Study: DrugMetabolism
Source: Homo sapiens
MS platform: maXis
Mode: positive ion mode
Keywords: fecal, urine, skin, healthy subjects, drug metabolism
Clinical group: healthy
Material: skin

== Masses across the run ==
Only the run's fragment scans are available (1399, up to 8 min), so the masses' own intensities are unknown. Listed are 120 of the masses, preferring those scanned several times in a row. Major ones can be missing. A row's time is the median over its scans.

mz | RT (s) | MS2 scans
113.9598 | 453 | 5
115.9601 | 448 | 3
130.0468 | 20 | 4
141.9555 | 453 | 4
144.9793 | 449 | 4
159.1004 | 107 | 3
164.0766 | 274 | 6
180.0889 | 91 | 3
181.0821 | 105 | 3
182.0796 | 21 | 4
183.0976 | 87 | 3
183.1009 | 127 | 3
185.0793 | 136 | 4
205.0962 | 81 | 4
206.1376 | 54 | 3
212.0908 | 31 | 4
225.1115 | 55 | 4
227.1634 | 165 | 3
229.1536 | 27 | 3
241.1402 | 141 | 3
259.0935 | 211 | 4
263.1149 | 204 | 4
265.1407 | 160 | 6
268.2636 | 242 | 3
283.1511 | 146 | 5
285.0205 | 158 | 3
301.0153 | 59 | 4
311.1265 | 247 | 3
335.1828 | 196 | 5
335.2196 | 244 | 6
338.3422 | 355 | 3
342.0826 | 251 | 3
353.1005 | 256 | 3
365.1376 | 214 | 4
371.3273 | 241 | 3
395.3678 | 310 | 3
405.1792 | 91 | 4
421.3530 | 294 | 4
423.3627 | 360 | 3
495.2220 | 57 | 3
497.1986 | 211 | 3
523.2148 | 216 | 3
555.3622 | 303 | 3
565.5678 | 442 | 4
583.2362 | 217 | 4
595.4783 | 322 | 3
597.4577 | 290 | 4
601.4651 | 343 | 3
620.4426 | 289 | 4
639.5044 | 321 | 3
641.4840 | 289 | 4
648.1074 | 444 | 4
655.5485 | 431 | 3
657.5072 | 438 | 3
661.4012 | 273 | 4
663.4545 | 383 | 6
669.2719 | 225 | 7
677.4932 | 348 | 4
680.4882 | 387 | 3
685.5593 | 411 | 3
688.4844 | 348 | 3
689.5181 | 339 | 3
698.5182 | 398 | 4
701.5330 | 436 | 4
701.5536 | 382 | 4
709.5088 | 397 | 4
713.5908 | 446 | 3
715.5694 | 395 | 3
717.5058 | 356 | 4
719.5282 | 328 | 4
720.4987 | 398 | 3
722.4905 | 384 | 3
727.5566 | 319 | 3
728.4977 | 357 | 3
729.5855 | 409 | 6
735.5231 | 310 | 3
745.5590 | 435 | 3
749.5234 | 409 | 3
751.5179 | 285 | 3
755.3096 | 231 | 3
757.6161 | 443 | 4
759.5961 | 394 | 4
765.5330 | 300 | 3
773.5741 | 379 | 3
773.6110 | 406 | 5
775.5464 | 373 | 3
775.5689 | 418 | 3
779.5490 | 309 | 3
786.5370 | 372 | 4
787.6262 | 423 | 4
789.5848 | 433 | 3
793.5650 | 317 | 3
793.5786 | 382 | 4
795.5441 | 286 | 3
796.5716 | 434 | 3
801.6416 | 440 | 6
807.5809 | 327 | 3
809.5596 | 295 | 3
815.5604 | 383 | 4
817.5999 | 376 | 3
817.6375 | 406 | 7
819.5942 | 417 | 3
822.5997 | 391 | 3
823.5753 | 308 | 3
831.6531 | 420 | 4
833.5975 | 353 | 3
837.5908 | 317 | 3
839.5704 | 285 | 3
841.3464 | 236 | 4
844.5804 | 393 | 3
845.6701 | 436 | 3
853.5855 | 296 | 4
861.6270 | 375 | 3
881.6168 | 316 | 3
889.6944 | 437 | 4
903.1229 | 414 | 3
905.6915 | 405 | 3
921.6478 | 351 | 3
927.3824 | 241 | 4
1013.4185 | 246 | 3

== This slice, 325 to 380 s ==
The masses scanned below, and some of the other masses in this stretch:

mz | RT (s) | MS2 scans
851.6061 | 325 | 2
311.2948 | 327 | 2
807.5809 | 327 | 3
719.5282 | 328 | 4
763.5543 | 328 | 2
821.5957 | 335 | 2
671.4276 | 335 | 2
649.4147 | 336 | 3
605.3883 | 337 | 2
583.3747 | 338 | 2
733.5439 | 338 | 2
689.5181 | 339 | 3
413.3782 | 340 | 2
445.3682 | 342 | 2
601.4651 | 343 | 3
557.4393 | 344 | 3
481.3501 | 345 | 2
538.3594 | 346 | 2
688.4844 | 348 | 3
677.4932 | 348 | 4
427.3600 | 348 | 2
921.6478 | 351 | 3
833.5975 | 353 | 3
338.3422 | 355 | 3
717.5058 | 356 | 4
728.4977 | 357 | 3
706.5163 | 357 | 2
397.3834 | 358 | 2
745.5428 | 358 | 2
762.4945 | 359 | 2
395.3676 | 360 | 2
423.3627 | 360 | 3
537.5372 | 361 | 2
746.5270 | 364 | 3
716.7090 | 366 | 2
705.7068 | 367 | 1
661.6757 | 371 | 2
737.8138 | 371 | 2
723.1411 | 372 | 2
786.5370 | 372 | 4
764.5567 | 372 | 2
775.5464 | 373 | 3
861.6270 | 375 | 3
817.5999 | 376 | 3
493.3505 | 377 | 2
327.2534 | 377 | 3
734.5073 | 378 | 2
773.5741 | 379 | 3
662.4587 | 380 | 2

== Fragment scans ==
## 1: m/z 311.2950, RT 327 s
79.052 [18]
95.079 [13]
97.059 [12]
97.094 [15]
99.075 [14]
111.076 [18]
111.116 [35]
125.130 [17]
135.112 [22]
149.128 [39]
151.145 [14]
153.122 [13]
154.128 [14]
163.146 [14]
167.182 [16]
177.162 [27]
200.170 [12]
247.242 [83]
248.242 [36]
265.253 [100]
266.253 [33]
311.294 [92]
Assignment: Mass differences fit C2H6O to 265.253. A weak lead: FA 18:1 ethyl ester, C20H38O2, [M+H]+. Much of the strong signal is not assigned to this ion.

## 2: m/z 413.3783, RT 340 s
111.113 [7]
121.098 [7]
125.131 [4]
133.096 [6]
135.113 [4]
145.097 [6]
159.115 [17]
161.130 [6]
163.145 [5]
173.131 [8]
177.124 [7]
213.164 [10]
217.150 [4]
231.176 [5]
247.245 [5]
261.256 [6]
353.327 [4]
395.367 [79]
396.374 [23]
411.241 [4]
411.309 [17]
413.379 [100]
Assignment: Composition C29H49O+; not identified further.
Structure candidates for C29H48O [M+H]+, most likely first:
- 4,4-dimethyl-8,14-cholestadien-3beta-ol, CC(C)CCCC(C)C1CC=C2C3=C(CCC21C)C1(C)CCC(O)C(C)(C)C1CC3: 7%
- CC(C)CCCC(C)C1CCC2C3=CC=C4CCC(O)CCC4(C)C(CCC21C)C3: 6%
- CC(C)CCCC(C)C1CCC2C(=CC=C3CC(O)CC(C4CC4)C3)CCCC21C: 3%
- something else: 84%

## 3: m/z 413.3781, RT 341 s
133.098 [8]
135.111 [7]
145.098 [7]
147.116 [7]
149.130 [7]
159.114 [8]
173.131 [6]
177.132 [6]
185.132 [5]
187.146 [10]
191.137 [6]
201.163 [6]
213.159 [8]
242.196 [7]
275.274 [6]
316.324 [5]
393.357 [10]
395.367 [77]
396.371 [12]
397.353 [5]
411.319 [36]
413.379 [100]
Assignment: Composition C29H49O+; not identified further.
Structure candidates for C29H48O [M+H]+, most likely first:
- Vitamin D5, C=C1CCC(O)CC1=CC=C1CCCC2(C)C1CCC2C(C)CCC(CC)C(C)C: 6%
- CC(C)CCCC(C)C1CCC2C3=CC=C4C(C)(C)C(O)CCC4(C)C3CCC21C: 5%
- something else: 89%

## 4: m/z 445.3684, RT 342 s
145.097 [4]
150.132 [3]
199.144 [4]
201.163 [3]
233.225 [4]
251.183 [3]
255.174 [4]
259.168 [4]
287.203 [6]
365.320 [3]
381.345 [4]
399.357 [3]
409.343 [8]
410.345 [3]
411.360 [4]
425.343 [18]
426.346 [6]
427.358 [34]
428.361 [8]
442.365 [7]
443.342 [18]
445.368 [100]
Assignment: Mass differences fit H2O to 427.358, 2 H2O to 409.343. Best ion formula, uncertain: C29H49O3+.

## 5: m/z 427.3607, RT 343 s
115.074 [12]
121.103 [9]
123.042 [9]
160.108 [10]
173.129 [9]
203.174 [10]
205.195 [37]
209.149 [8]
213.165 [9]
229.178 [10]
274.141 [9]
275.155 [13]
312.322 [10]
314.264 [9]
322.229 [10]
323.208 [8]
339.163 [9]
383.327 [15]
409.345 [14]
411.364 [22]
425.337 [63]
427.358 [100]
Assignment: Best ion formula, uncertain: C29H47O2+. This scan alone may not settle the call.

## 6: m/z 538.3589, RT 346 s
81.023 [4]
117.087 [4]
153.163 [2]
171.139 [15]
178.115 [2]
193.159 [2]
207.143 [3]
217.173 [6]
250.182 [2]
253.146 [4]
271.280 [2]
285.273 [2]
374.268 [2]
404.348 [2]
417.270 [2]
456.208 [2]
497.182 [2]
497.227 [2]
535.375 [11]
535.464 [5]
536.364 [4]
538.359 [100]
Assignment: Small ions: 171.139 C10H19O2+, 153.163 C11H21+. Formula: undetermined. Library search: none.

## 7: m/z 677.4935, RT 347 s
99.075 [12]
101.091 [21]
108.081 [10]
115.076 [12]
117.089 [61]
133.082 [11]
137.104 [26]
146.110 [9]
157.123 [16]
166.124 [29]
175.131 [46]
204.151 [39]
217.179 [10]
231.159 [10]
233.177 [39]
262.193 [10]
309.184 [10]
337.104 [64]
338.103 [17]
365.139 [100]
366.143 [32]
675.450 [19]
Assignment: Small ions: 157.123 C9H17O2+, 108.081 C7H10N+. Formula: undetermined. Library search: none.

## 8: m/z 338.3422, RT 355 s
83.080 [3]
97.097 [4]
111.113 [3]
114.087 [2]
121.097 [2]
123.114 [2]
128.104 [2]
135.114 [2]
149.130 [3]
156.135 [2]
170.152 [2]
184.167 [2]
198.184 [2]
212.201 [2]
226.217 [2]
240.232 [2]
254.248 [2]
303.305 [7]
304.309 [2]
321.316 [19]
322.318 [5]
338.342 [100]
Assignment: Mass differences fit NH3 to 321.316, H2O + NH3 to 303.305. A weak lead: FA 22:1 amide, C22H43NO, [M+H]+.

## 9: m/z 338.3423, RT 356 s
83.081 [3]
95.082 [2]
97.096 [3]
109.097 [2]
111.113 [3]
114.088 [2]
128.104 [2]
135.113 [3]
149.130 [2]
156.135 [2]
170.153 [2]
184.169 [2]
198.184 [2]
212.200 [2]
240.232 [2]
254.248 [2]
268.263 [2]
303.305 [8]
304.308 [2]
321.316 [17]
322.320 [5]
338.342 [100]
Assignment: Likely formula C22H43NO ([M+H]+, ion C22H44NO+).

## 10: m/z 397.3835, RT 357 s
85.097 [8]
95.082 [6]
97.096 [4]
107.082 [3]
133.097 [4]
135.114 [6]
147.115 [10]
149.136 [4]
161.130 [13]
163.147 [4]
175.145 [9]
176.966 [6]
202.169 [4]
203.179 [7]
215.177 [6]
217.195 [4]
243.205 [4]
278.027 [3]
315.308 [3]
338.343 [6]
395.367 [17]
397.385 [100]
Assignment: Best ion formula, uncertain: C29H49+.

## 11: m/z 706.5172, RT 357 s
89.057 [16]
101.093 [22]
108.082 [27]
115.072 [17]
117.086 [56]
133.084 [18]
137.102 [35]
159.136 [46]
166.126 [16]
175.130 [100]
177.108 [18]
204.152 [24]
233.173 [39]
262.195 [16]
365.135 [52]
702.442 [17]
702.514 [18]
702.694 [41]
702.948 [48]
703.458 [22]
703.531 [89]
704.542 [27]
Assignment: Formula: undetermined. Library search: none.

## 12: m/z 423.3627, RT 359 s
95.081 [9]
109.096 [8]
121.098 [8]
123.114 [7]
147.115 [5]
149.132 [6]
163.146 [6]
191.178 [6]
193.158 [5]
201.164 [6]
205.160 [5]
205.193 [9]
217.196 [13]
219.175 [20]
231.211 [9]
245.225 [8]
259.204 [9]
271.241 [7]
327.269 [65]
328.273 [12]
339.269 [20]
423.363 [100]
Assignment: Best ion formula, uncertain: C30H47O+.

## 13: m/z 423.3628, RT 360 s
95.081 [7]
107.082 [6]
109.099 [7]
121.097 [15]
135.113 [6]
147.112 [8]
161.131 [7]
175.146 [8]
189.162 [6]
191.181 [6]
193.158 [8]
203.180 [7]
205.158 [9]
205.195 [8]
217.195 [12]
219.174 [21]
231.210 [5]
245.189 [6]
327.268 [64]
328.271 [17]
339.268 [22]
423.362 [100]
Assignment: Likely formula C30H46O ([M+H]+, ion C30H47O+).

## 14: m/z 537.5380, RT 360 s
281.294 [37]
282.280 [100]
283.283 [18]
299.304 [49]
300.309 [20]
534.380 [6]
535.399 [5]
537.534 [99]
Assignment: Tentatively N-[2-(hexadecanoylamino)ethyl]hexadecanamide, CCCCCCCCCCCCCCCC(=O)NCCNC(=O)CCCCCCCCCCCCCCC or a related isomer (C34H68N2O2, [M+H]+).

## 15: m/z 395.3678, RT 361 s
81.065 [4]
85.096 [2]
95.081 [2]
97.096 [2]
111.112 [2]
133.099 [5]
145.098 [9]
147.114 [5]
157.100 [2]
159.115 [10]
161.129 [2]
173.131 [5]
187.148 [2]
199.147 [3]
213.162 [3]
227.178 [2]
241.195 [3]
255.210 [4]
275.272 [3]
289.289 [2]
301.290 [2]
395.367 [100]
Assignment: Best ion formula, uncertain: C29H47+.
Structure candidates, most likely first:
- Ikshusterol, CCC(CCC(C)C1CCC2C3C(O)C=C4CC(O)CCC4(C)C3CCC12C)C(C)C as [M+H-2H2O]+: 19%
- Stigmast-4-ene-3,6-diol, CCC(CCC(C)C1CCC2C3CC(O)C4=CC(O)CCC4(C)C3CCC12C)C(C)C as [M+H-2H2O]+: 4%
- CCC(CCC(C)C1CCC2C3C=CC4=CC=CCC4(C)C3CCC12C)C(C)C as [M+H]+: 4%
- something else: 73%

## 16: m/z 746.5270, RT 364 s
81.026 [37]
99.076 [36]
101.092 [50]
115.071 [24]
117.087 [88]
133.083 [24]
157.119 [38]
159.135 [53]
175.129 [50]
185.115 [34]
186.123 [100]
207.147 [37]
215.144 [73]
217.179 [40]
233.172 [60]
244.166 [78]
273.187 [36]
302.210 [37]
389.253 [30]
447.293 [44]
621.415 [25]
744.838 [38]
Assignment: Best ion formula, uncertain: C36H76NO14+. This spectrum alone may not be enough to confirm it.

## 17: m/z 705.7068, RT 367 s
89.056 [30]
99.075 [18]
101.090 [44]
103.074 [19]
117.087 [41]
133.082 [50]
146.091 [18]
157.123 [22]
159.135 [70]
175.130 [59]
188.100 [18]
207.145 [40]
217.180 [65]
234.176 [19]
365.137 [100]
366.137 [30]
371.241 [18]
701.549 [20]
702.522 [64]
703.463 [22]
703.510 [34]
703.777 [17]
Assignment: Small ions: 157.123 C9H17O2+. Formula: undetermined. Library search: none.

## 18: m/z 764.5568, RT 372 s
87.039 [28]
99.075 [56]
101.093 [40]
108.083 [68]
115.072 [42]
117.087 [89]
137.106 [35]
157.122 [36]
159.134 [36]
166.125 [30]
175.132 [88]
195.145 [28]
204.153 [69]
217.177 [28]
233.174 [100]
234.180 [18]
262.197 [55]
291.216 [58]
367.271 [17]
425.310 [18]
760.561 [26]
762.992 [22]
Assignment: Best ion formula, uncertain: C42H79NNaO9+. This ion alone may not settle the call.

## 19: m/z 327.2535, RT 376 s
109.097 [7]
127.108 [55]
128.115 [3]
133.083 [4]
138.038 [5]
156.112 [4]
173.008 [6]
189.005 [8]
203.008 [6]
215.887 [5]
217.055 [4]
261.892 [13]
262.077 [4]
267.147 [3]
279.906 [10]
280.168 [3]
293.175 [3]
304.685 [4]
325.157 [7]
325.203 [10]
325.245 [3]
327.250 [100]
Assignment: Best ion formula, uncertain: C19H35O4+. This scan alone may not settle the call.

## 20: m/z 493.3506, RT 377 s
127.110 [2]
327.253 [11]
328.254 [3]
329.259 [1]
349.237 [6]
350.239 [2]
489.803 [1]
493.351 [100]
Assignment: Best ion formula, uncertain: C27H50NaO6+.

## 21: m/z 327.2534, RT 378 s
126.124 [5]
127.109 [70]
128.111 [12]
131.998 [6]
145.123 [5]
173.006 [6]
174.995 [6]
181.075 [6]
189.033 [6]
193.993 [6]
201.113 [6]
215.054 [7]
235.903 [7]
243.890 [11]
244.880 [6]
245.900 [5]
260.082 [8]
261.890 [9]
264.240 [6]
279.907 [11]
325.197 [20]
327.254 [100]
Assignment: Best ion formula, uncertain: C19H35O4+. This scan alone may not settle the call. Much of the strong signal is not assigned to this ion.

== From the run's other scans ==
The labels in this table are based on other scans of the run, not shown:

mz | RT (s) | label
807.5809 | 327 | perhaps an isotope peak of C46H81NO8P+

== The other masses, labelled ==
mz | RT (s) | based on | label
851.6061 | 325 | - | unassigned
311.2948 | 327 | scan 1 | tentatively FA 18:1 ethyl ester, C20H38O2 [M+H]+ (the spectrum may be mixed)
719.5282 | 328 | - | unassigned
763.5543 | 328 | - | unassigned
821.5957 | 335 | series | likely a PEG-type polymer or detergent, one of a series 44.026 Da apart in neutral mass
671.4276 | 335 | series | likely a PEG-type polymer or detergent, one of a series 44.026 Da apart in neutral mass
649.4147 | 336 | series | likely a PEG-type polymer or detergent, one of a series 44.026 Da apart in neutral mass
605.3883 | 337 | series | likely a PEG-type polymer or detergent, one of a series 44.026 Da apart in neutral mass
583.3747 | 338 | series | likely a PEG-type polymer or detergent, one of a series 44.026 Da apart in neutral mass
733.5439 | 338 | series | likely a PEG-type polymer or detergent, one of a series 44.026 Da apart in neutral mass
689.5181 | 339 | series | likely a PEG-type polymer or detergent, one of a series 44.026 Da apart in neutral mass
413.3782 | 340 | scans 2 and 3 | C29H49O+
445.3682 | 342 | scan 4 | tentatively C29H49O3+
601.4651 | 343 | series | likely a PEG-type polymer or detergent, one of a series 44.026 Da apart in neutral mass
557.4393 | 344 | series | likely a PEG-type polymer or detergent, one of a series 44.026 Da apart in neutral mass
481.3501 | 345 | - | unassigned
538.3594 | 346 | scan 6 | unassigned
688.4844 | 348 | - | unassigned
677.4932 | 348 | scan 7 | unassigned
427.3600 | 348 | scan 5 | tentatively C29H47O2+
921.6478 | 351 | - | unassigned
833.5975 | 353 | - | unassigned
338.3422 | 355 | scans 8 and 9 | tentatively FA 22:1 amide, C22H43NO [M+H]+, usually a lab contaminant
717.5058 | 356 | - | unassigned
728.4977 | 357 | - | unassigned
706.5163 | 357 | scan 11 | unassigned
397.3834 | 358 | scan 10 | tentatively C29H49+
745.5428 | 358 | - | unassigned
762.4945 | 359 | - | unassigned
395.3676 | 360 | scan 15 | tentatively C29H47+
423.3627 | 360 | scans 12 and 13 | probably C30H46O [M+H]+
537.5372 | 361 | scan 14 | tentatively N-[2-(hexadecanoylamino)ethyl]hexadecanamide or an isomer, C34H68N2O2 [M+H]+, usually a lab contaminant
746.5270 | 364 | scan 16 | tentatively C36H76NO14+
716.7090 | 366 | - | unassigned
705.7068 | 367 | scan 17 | unassigned
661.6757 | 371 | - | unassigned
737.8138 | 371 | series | likely a PEG-type polymer or detergent, one of a series 44.026 Da apart in neutral mass
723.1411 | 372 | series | likely a PEG-type polymer or detergent, one of a series 44.026 Da apart in neutral mass
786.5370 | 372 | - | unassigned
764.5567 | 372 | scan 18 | tentatively C42H79NNaO9+
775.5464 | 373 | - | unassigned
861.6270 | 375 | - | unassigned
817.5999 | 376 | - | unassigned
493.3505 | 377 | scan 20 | tentatively C27H50NaO6+
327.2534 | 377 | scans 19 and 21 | tentatively C19H35O4+
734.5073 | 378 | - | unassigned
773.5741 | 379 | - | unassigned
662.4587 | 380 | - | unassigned